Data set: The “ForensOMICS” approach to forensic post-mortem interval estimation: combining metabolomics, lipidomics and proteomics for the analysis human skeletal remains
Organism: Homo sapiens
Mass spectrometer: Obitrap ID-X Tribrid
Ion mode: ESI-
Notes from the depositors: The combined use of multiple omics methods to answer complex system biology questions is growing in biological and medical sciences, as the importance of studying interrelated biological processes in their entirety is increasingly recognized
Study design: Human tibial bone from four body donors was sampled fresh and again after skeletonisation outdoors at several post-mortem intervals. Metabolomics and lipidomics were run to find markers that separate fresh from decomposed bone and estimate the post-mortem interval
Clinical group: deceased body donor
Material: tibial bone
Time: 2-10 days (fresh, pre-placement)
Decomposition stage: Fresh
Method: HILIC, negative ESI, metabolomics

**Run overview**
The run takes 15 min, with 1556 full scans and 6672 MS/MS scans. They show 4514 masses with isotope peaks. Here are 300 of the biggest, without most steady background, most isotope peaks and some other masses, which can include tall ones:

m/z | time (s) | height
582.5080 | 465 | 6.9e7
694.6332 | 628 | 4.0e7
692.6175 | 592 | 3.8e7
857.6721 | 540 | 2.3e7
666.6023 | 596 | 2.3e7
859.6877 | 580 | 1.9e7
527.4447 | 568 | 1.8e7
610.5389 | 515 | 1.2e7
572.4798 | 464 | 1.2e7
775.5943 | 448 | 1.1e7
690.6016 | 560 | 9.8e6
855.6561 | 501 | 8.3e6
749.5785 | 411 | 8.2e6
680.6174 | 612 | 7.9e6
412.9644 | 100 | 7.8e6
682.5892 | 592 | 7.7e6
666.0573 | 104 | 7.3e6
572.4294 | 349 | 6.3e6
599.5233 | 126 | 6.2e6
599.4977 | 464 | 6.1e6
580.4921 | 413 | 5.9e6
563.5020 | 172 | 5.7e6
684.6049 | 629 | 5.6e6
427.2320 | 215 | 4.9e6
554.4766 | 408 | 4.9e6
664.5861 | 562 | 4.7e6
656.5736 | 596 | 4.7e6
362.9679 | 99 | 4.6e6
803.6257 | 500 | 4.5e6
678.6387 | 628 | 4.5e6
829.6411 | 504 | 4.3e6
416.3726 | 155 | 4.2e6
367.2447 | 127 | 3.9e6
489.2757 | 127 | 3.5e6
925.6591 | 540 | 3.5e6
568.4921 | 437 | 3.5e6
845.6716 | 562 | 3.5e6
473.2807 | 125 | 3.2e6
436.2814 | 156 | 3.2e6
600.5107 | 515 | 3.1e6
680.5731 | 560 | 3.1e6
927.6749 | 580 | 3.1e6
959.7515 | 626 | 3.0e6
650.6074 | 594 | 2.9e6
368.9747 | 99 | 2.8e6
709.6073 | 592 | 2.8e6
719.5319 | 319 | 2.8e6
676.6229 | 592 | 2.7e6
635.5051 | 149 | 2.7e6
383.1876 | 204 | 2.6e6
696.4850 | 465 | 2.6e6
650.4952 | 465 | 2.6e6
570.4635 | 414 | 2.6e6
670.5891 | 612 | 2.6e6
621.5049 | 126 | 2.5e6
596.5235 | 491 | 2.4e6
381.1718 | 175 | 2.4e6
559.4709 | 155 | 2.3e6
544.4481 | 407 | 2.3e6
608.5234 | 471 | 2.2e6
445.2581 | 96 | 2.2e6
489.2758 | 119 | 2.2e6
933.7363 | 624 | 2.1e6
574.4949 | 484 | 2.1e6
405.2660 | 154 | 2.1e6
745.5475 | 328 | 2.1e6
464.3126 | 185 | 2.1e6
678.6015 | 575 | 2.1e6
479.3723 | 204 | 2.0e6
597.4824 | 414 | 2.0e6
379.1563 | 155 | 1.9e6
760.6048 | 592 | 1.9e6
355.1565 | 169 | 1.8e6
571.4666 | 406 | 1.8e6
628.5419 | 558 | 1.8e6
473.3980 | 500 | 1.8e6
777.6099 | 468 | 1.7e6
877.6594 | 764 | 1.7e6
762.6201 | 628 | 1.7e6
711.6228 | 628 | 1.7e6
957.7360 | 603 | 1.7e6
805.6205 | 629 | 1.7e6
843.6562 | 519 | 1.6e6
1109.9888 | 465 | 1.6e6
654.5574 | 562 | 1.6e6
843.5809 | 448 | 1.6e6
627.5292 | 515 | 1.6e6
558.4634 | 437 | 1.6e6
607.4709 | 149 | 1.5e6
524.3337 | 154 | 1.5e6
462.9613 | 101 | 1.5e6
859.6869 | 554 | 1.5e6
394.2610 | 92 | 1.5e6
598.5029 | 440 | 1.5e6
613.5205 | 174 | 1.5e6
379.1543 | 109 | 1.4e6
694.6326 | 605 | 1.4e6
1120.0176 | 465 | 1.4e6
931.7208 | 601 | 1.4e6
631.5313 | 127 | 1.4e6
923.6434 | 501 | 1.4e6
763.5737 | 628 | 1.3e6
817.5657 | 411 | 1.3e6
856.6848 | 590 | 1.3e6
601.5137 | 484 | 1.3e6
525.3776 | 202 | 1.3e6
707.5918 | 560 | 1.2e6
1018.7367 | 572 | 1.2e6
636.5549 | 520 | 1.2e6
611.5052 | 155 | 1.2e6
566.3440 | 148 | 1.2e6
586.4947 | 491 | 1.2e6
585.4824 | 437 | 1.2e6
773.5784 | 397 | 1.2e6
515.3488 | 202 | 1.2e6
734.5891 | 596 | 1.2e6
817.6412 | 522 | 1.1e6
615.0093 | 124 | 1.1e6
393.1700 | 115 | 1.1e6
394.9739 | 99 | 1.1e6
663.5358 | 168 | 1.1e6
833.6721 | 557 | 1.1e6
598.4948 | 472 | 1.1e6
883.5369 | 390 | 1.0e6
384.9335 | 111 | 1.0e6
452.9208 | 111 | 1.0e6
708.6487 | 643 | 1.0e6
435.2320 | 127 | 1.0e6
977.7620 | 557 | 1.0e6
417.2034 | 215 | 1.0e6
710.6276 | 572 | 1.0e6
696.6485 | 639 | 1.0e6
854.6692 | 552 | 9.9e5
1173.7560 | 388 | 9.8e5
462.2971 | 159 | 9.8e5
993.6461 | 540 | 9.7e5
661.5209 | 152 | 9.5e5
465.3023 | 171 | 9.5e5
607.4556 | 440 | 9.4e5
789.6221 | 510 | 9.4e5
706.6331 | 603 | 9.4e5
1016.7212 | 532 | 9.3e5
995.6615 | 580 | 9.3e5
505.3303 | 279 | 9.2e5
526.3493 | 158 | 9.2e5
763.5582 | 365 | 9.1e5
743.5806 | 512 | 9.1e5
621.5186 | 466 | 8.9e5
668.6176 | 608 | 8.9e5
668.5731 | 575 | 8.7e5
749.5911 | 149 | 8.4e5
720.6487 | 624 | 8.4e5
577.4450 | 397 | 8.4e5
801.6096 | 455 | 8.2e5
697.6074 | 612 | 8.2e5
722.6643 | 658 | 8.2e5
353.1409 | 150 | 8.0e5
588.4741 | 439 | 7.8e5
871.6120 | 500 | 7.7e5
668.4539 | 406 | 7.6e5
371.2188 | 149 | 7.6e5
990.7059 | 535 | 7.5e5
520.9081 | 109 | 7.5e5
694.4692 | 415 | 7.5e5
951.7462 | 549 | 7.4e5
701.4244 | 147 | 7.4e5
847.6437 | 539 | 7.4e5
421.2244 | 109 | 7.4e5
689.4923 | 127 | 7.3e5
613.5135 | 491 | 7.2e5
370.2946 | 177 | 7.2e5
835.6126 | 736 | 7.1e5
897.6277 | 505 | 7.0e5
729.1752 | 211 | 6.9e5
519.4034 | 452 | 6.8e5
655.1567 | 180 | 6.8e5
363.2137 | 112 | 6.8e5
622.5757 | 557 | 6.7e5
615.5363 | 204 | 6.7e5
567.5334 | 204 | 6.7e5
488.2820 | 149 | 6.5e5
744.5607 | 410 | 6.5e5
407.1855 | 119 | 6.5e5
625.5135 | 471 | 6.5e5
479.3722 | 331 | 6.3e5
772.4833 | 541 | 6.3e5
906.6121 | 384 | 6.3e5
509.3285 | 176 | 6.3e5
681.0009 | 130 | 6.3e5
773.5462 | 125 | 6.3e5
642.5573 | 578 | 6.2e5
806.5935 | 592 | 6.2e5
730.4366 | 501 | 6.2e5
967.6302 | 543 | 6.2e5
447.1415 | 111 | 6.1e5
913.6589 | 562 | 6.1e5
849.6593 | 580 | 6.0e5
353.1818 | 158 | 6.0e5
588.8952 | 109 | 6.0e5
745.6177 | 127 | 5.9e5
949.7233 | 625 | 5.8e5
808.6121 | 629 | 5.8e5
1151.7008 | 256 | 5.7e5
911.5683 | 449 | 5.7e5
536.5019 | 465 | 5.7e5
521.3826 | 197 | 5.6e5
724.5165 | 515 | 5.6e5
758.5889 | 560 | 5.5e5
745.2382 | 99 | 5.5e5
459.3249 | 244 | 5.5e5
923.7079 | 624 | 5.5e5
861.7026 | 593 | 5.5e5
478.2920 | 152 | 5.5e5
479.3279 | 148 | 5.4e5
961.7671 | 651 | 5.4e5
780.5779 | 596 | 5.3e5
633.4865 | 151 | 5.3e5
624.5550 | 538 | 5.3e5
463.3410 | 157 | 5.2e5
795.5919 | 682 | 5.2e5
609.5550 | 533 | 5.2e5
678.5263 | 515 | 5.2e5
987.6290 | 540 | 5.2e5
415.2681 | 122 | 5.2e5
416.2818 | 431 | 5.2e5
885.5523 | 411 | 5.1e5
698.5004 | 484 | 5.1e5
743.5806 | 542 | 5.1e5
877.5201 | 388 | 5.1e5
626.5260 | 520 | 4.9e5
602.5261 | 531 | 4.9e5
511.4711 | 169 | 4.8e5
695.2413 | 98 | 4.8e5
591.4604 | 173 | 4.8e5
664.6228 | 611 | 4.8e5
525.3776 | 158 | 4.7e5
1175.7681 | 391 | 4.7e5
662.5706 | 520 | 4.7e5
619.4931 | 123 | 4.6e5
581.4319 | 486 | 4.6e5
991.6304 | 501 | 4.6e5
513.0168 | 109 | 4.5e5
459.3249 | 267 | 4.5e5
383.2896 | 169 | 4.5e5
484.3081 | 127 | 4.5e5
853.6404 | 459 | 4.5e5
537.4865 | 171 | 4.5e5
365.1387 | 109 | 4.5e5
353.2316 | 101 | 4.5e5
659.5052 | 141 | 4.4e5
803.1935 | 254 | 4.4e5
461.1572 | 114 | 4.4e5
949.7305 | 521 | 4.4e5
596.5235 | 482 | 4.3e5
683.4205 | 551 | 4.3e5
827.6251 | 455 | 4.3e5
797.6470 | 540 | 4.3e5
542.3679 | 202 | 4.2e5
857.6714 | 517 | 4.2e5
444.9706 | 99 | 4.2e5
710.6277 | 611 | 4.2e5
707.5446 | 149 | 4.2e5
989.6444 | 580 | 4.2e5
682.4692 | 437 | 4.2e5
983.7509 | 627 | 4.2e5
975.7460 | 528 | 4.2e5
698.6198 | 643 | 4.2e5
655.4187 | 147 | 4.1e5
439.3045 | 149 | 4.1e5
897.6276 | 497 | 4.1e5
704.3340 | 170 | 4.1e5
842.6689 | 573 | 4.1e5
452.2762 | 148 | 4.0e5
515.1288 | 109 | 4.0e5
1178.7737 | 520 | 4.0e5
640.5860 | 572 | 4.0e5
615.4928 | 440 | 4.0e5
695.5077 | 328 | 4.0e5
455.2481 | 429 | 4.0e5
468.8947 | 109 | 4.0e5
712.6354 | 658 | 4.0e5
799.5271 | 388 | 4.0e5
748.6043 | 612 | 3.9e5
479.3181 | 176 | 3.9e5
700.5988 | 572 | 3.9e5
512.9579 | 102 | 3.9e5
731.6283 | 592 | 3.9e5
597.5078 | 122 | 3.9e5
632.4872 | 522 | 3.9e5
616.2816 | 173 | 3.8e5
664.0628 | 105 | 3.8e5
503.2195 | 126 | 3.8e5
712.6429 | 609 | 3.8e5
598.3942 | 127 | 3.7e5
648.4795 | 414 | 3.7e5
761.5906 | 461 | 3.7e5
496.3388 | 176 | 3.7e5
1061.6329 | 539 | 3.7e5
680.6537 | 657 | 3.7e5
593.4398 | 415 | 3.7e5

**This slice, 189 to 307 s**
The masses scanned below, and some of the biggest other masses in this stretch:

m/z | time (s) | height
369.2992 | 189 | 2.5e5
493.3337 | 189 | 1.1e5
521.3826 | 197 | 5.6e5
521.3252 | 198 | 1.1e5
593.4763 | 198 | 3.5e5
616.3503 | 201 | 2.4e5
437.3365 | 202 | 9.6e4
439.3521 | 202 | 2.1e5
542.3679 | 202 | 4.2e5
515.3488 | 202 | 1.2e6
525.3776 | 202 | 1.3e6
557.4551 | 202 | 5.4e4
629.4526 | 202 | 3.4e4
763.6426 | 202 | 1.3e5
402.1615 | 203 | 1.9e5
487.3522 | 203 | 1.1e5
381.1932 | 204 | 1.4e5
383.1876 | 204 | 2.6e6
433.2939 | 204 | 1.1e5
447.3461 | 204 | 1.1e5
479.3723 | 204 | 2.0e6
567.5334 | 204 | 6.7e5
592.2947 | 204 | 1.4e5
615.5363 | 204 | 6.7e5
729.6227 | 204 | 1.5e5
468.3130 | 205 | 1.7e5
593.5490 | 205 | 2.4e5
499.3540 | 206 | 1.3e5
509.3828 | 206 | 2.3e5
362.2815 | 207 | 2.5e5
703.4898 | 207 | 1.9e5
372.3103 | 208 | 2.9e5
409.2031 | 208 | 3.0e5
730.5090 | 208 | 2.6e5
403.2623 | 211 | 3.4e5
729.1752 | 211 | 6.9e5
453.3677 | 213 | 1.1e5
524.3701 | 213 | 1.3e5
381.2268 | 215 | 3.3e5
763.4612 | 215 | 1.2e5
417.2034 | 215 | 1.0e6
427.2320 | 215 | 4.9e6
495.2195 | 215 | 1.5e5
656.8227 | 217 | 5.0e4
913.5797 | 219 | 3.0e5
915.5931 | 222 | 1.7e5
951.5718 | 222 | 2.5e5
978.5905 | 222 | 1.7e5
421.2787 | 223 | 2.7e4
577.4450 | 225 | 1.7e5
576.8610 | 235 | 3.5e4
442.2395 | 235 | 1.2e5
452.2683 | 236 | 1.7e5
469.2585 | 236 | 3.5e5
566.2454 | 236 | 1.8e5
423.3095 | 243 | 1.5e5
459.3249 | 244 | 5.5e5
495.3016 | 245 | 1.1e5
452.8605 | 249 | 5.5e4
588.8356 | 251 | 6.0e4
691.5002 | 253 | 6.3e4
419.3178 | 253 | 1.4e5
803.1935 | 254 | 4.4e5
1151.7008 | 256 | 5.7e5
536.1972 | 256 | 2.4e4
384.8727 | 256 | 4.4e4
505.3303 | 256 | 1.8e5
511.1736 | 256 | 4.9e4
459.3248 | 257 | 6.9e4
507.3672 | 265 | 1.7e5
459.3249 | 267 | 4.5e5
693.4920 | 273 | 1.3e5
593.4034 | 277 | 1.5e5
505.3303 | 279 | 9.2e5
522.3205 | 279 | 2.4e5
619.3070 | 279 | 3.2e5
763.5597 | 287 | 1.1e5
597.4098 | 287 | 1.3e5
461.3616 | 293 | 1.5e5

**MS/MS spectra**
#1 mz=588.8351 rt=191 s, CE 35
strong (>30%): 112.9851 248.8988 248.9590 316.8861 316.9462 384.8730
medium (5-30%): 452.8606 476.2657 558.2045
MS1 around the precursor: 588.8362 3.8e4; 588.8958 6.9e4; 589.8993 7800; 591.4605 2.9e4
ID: Likely inorganic or metal-containing ion. Estimated probability 0.80. The spectrum may be mixed.

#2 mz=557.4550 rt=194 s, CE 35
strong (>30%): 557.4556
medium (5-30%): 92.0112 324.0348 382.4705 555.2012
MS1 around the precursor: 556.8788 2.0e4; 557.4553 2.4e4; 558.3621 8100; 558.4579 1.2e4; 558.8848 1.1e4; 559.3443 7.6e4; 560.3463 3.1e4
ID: Tentative composition C36H61O4-. This scan alone may not settle the call.

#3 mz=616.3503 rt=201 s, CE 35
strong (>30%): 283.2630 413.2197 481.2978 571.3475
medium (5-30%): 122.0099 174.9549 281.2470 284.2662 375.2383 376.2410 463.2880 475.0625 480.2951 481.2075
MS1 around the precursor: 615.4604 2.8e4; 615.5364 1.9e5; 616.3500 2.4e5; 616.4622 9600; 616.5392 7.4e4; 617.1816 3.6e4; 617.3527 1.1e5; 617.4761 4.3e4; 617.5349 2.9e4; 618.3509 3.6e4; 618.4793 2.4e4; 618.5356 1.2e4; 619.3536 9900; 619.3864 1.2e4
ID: Ranked ion formulas (unconfirmed): C31H54NO9S-, score 0.19. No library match.

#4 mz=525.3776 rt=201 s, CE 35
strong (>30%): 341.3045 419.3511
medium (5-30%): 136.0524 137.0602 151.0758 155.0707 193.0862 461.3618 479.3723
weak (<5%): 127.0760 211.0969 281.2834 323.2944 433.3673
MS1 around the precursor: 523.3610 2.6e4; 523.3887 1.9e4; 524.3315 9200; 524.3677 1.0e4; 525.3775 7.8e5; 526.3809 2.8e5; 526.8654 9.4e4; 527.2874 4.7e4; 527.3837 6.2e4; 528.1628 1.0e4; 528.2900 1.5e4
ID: The ion is C30H53O7-. Estimated probability 0.99.
Annotated peaks: 479.3723 C29H51O5- (loss of CH2O2); 461.3618 C29H49O4- (loss of CH2O2 + H2O); 433.3673 C28H49O3- (loss of C2H4O4); 419.3511 C27H47O3-; 341.3045 C21H41O3-; 323.2944 C21H39O2-; 193.0862 C11H13O3-; 155.0707 C8H11O3-; 151.0758 C9H11O2-; 137.0602 C8H9O2-

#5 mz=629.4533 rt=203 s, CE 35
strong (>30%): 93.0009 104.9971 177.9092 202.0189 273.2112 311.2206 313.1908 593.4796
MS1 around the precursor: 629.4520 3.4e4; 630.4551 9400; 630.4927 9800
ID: Likely formula C36H66O6 ([M+Cl]-, ion C36H66ClO6-). Estimated probability 0.92. Likely class: Fatty Acyls. Another ion of the same compound would help confirm this.
Annotated peaks: 593.4796 C36H65O6- (loss of HCl); 313.1908 C18H30ClO2-; 311.2206 C18H31O4-

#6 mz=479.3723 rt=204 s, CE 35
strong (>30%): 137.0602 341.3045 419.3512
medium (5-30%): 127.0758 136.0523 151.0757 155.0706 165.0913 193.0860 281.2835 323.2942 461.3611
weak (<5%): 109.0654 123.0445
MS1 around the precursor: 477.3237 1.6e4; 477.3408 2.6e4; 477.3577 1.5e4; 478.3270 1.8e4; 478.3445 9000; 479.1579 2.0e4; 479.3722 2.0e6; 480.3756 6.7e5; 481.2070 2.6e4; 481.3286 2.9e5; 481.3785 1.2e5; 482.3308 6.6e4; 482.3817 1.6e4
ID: Appears at about the same time as scan 4, and the two masses fit one molecule, C29H52O5, as [M+HCOO]- there and [M-H]- here. That would make the ion C29H51O5-.
Annotated peaks: 461.3611 C29H49O4- (loss of H2O); 419.3512 C27H47O3- (loss of C2H4O2); 341.3045 C21H41O3-; 323.2942 C21H39O2-; 281.2835 C19H37O-; 193.0860 C11H13O3-; 165.0913 C10H13O2-; 155.0706 C8H11O3-; 151.0757 C9H11O2-; 137.0602 C8H9O2-; 127.0758 C7H11O2-; 123.0445 C7H7O2-

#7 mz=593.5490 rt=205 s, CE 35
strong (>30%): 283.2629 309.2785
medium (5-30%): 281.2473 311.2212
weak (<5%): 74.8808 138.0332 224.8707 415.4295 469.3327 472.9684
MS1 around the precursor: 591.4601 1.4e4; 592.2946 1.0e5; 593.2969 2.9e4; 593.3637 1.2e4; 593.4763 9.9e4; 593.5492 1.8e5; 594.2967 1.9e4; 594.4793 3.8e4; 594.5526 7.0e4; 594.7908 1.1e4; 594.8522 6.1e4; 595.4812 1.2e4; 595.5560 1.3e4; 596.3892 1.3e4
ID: The ion is C38H73O4-. Estimated probability 0.93. Likely class: Fatty Acyls.
Annotated peaks: 311.2212 C18H31O4-; 309.2785 C20H37O2-; 283.2629 C18H35O2-; 281.2473 C18H33O2-

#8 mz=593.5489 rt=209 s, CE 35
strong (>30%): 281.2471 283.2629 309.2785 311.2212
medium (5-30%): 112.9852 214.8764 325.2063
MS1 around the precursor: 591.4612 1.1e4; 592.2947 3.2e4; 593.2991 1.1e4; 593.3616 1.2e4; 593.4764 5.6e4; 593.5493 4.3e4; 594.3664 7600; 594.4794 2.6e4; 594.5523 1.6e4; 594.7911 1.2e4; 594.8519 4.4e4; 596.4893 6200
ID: The ion is C38H73O4-. Estimated probability 0.93. Likely class: Fatty Acyls.
Annotated peaks: 311.2212 C18H31O4-; 309.2785 C20H37O2-; 283.2629 C18H35O2-; 281.2471 C18H33O2-

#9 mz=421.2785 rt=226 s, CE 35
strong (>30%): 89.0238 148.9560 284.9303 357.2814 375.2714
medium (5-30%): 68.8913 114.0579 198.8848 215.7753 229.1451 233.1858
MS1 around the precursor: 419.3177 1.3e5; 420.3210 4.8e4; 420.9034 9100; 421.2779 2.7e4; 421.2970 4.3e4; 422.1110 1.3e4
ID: Losses from the precursor: CH2O2 to 375.2714. Formula: undetermined. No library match. The spectrum may be mixed.

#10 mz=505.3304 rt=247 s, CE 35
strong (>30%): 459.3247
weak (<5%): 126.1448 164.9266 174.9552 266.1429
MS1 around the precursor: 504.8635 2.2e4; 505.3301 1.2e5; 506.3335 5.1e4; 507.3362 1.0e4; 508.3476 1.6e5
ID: The ion is C33H45O4-. Estimated probability 0.99.
Annotated peaks: 459.3247 C32H43O2- (loss of CH2O2)

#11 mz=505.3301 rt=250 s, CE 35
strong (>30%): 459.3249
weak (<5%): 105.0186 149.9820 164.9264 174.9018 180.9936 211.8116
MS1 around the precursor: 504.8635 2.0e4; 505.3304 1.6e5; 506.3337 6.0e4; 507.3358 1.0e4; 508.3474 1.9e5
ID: The ion is C33H45O4-. Estimated probability 0.99.
Annotated peaks: 459.3249 C32H43O2- (loss of CH2O2)

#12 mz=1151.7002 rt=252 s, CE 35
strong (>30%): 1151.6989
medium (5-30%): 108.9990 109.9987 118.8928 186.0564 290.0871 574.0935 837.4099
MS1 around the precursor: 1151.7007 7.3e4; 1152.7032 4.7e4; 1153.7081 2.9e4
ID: Tentative composition C57H103N2O21-. Estimated probability 0.69.
Possible structures for C57H104N2O21 [M-H]- (probability): GM3 d18:1/16:0, CCCCCCCCCCCCCC=CC(O)C(COC1OC(CO)C(OC2OC(CO)C(O)C(OC3(C(=O)O)CC(O)C(NC(C)=O)C(C(O)C(O)CO)O3)C2O)C(O)C1O)NC(=O)CCCCCCCCCCCCCCC, p=39%; GM3 d20:1/14:0, CCCCCCCCCCCCCCCC=CC(O)C(COC1OC(CO)C(OC2OC(CO)C(O)C(OC3(C(=O)O)CC(O)C(NC(C)=O)C(C(O)C(O)CO)O3)C2O)C(O)C1O)NC(=O)CCCCCCCCCCCCC, p=4%; other, p=57%
Annotated peaks: 1151.6989 C57H103N2O21- (precursor); 290.0871 C11H16NO8-; 186.0564 C11H8NO2-

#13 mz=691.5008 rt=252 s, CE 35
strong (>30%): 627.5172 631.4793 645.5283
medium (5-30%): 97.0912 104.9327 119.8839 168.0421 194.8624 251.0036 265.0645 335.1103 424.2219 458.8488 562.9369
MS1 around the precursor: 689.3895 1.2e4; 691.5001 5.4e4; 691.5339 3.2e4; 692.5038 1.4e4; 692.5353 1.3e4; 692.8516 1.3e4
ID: SM 30:1;O2, C35H71N2O6P, [M+HCOO]-; sphingomyelin by its class-specific fragments.
Annotated peaks: 631.4793 C34H68N2O6P- (loss of C2H4O2); 168.0421 C4H11NO4P-

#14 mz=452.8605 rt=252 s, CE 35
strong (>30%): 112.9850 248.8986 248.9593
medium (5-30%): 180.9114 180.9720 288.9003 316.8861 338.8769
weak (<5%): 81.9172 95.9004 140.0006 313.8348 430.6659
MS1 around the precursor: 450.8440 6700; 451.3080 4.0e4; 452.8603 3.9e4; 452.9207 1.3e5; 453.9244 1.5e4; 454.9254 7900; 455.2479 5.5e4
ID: Likely inorganic or metal-containing ion. Estimated probability 0.80. The spectrum may be mixed.

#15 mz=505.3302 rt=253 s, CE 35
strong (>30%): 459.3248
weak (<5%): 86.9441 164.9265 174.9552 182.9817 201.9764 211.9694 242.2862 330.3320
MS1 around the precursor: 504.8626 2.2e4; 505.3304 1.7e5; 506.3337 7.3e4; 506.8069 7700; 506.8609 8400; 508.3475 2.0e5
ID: Tentative composition C33H45O4-. This scan alone may not settle the call. Estimated probability 0.89.
Annotated peaks: 459.3248 C32H43O2- (loss of CH2O2)

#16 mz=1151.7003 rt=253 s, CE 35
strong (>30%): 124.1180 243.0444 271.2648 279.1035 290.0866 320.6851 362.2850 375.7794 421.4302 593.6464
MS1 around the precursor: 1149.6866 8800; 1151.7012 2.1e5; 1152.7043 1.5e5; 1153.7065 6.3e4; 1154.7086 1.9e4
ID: Tentative composition C57H103N2O21-. Estimated probability 0.55.
Possible structures for C57H104N2O21 [M-H]- (probability): GM3 d18:1/16:0, CCCCCCCCCCCCCC=CC(O)C(COC1OC(CO)C(OC2OC(CO)C(O)C(OC3(C(=O)O)CC(O)C(NC(C)=O)C(C(O)C(O)CO)O3)C2O)C(O)C1O)NC(=O)CCCCCCCCCCCCCCC, p=43%; other, p=57%
Annotated peaks: 362.2850 C26H36N-; 290.0866 C11H16NO8-; 279.1035 C18H15O3-; 271.2648 C17H35O2-

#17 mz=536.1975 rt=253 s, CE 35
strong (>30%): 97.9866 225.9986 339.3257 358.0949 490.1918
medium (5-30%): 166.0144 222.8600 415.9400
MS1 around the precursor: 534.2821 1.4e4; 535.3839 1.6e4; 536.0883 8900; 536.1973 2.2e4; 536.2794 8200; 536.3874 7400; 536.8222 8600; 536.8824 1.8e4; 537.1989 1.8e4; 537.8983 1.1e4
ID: Losses from the precursor: CH2O2 to 490.1918. Formula: undetermined. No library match. The spectrum may be mixed.

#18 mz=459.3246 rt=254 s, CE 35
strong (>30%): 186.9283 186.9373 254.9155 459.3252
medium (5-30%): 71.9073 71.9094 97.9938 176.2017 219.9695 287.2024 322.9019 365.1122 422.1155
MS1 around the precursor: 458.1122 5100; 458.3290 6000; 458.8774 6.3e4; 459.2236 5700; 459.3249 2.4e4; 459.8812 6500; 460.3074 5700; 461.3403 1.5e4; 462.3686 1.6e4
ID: Tentative composition C32H43O2-. Another ion of the same compound would help confirm this. Some main peaks are unassigned, so the spectrum may be mixed. The spectrum may be mixed.

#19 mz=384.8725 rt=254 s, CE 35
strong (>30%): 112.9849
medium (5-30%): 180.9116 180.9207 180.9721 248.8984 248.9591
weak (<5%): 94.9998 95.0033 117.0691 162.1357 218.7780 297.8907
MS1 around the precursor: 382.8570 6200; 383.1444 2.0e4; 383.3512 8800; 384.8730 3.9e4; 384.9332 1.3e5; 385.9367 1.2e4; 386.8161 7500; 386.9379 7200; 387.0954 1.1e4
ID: Likely inorganic or metal-containing ion. Estimated probability 0.80. The spectrum may be mixed.

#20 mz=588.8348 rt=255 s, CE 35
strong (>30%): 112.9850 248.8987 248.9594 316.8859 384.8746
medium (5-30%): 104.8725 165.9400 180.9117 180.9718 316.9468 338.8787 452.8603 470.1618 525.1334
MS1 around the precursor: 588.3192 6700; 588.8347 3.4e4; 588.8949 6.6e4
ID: Likely inorganic or metal-containing ion. Estimated probability 0.80. The spectrum may be mixed.

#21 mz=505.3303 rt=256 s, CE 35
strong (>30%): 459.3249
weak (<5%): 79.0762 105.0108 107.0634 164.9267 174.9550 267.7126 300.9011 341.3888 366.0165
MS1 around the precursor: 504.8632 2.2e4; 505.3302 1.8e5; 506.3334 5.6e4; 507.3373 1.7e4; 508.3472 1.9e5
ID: The ion is C33H45O4-. This scan alone may not settle the call. Estimated probability 0.90.
Annotated peaks: 459.3249 C32H43O2- (loss of CH2O2)

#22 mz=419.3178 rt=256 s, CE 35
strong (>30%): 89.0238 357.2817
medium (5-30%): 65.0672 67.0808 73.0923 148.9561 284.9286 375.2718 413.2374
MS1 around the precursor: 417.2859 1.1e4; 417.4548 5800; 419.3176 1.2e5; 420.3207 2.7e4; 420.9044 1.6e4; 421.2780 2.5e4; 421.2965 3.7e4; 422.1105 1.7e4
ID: Ranked ion formulas (unconfirmed): C26H43O4-, score 0.19. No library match.

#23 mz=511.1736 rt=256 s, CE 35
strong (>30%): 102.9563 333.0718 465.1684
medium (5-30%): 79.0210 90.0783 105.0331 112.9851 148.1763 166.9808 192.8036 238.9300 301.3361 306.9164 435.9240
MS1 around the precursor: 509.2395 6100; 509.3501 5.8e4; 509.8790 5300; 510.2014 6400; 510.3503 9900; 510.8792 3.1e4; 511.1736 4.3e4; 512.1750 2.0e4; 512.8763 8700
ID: Losses from the precursor: CH2O2 to 465.1684. Ranked ion formulas (unconfirmed): C27H31N2O4S2-, score 0.11. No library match.

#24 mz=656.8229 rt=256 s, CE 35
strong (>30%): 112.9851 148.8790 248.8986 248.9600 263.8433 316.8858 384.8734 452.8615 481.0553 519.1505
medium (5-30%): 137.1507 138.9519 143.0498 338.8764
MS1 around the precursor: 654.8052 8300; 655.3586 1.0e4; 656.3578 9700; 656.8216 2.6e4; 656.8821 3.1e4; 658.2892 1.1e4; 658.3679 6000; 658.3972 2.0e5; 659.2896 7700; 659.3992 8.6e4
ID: Likely inorganic or metal-containing ion. Estimated probability 0.80. The spectrum may be mixed.

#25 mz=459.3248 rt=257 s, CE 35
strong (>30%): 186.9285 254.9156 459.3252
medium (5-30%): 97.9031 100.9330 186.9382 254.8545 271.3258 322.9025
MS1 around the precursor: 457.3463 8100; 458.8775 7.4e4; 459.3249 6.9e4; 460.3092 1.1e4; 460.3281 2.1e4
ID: Tentative composition C32H43O2-. Another ion of the same compound would help confirm this. Some main peaks are unassigned, so the spectrum may be mixed. The spectrum may be mixed.

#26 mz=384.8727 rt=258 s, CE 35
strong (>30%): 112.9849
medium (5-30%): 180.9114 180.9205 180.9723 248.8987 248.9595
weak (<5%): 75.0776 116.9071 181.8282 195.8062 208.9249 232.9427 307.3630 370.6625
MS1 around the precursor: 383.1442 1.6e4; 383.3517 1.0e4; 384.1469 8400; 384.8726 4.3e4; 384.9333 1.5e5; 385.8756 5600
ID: Likely inorganic or metal-containing ion. Estimated probability 0.80. The spectrum may be mixed.

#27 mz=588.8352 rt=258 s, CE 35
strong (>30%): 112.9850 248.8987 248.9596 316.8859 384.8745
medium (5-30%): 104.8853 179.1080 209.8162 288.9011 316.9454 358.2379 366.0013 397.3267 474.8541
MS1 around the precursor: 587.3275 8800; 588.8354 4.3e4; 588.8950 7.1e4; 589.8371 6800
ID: Likely inorganic or metal-containing ion. Estimated probability 0.80. The spectrum may be mixed.

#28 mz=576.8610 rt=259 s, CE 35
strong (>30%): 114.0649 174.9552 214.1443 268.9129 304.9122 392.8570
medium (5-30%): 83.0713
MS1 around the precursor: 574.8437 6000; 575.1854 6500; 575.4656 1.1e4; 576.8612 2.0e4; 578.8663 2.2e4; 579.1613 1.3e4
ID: Likely inorganic or metal-containing ion. Estimated probability 0.65.

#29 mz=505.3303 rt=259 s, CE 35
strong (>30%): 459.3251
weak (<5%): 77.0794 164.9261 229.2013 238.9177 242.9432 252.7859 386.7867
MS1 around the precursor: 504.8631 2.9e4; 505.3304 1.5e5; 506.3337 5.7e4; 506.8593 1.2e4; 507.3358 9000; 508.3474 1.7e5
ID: Tentative composition C33H45O4-. Estimated probability 0.66.
Annotated peaks: 459.3251 C32H43O2- (loss of CH2O2)

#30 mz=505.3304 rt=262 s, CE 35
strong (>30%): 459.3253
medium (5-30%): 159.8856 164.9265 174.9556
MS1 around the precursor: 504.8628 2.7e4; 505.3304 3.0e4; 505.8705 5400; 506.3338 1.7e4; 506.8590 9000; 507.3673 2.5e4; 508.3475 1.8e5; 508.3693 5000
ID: The ion is C33H45O4-. Estimated probability 0.99.
Annotated peaks: 459.3253 C32H43O2- (loss of CH2O2)

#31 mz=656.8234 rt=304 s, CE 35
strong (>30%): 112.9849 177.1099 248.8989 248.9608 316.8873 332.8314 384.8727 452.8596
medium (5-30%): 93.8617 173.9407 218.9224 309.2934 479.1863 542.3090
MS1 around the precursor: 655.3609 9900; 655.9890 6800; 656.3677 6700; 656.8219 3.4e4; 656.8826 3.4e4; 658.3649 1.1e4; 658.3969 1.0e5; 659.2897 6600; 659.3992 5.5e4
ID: Likely inorganic or metal-containing ion. Estimated probability 0.65. The spectrum may be mixed.

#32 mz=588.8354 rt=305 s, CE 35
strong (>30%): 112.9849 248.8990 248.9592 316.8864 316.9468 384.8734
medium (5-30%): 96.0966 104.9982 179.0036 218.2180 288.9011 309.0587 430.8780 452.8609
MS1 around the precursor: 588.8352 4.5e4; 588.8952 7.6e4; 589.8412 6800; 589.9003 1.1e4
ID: Likely inorganic or metal-containing ion. Estimated probability 0.80. The spectrum may be mixed.

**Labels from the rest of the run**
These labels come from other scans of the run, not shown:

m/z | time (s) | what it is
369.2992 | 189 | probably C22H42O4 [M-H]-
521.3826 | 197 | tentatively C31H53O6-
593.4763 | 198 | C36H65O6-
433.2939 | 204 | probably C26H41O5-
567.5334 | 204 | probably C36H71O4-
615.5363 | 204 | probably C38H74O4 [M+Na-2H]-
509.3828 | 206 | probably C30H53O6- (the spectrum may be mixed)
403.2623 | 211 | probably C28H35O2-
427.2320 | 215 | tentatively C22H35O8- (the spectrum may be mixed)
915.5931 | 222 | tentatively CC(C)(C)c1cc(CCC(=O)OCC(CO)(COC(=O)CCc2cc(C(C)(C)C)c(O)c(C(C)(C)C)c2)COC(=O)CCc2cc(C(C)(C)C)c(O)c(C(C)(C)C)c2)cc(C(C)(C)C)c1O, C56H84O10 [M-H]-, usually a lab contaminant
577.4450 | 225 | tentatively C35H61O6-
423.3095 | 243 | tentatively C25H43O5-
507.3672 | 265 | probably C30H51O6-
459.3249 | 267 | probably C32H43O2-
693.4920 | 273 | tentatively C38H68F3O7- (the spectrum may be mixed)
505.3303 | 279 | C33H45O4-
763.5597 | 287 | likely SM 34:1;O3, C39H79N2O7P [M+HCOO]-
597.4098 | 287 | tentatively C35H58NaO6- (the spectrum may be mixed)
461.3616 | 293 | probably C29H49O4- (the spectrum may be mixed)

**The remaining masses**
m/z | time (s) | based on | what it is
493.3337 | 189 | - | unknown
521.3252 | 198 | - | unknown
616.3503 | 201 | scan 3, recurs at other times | unknown (perhaps background, or a peak's tail)
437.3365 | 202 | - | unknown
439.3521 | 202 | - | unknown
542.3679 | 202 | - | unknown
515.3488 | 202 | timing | probably [M+Cl]- of the molecule that gives 479.3723 (tentatively C29H52O5)
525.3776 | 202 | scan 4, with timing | probably [M+HCOO]- of the molecule that gives 479.3723 (tentatively C29H52O5)
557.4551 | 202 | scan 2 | tentatively C36H61O4-
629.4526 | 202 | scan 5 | probably C36H66O6 [M+Cl]-
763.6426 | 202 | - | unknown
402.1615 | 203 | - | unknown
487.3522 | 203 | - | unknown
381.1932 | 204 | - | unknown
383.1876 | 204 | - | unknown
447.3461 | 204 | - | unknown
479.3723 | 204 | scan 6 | tentatively C29H51O5-, which with 525.3776 and 515.3488 fits [M-H]- of C29H52O5
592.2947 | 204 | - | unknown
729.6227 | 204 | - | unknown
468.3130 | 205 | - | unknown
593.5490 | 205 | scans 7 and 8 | C38H73O4-
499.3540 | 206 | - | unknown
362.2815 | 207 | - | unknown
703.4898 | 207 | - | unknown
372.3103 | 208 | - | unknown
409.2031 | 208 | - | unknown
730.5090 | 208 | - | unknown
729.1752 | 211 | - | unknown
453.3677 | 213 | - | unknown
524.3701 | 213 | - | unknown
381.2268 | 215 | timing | probably [M-H]- of the molecule that gives 427.2320 (tentatively C21H34O6)
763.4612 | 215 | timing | probably [2M-H]- of the molecule that gives 427.2320 (tentatively C21H34O6)
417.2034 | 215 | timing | probably [M+Cl]- of the molecule that gives 427.2320 (tentatively C21H34O6)
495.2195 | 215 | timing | probably [M+HCOO+HCOONa]- of the molecule that gives 427.2320 (tentatively C21H34O6)
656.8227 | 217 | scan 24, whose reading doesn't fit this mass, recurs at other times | unknown (perhaps background, or a peak's tail)
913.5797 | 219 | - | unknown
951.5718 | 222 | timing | probably [M+Cl]- of the molecule that gives 915.5931 (C56H84O10), usually a lab contaminant
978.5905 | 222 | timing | probably [M+NO3]- of the molecule that gives 915.5931 (C56H84O10), usually a lab contaminant
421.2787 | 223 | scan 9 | unknown
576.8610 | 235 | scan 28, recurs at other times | probably an inorganic or metal-containing ion (perhaps background, or a peak's tail)
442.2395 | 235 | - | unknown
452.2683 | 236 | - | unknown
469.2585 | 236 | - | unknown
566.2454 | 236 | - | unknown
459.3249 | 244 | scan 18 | tentatively C32H43O2- (the spectrum may be mixed)
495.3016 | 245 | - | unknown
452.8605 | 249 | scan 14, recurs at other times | probably an inorganic or metal-containing ion (perhaps background, or a peak's tail)
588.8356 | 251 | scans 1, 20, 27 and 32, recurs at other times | probably an inorganic or metal-containing ion (perhaps background, or a peak's tail)
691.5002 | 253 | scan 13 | SM 30:1;O2, C35H71N2O6P [M+HCOO]-
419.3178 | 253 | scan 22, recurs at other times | unknown (perhaps background, or a peak's tail)
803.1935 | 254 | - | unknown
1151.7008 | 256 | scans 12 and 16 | tentatively C57H103N2O21-
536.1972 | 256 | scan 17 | unknown
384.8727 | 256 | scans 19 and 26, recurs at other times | probably an inorganic or metal-containing ion (perhaps background, or a peak's tail)
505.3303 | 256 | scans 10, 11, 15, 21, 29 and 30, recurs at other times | C33H45O4- (perhaps background, or a peak's tail)
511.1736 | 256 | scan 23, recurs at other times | unknown (perhaps background, or a peak's tail)
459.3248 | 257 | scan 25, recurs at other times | tentatively C32H43O2- (the spectrum may be mixed) (perhaps background, or a peak's tail)
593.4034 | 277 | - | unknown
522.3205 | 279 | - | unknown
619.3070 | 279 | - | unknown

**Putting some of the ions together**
- At 204 s, 3 masses probably come from one molecule, C29H52O5: 479.3723 [M-H]-, 525.3776 [M+HCOO]- and 515.3488 [M+Cl]-.
- At 215 s, 5 masses probably come from one molecule, C21H34O6: 427.2320 [M+HCOO]-, 381.2268 [M-H]-, 417.2034 [M+Cl]-, 495.2195 [M+HCOO+HCOONa]- and 763.4612 [2M-H]-.
- At 222 s, 3 masses probably come from one molecule, tentatively CC(C)(C)c1cc(CCC(=O)OCC(CO)(COC(=O)CCc2cc(C(C)(C)C)c(O)c(C(C)(C)C)c2)COC(=O)CCc2cc(C(C)(C)C)c(O)c(C(C)(C)C)c2)cc(C(C)(C)C)c1O (C56H84O10), usually a lab contaminant: 915.5931 [M-H]-, 951.5718 [M+Cl]- and 978.5905 [M+NO3]-.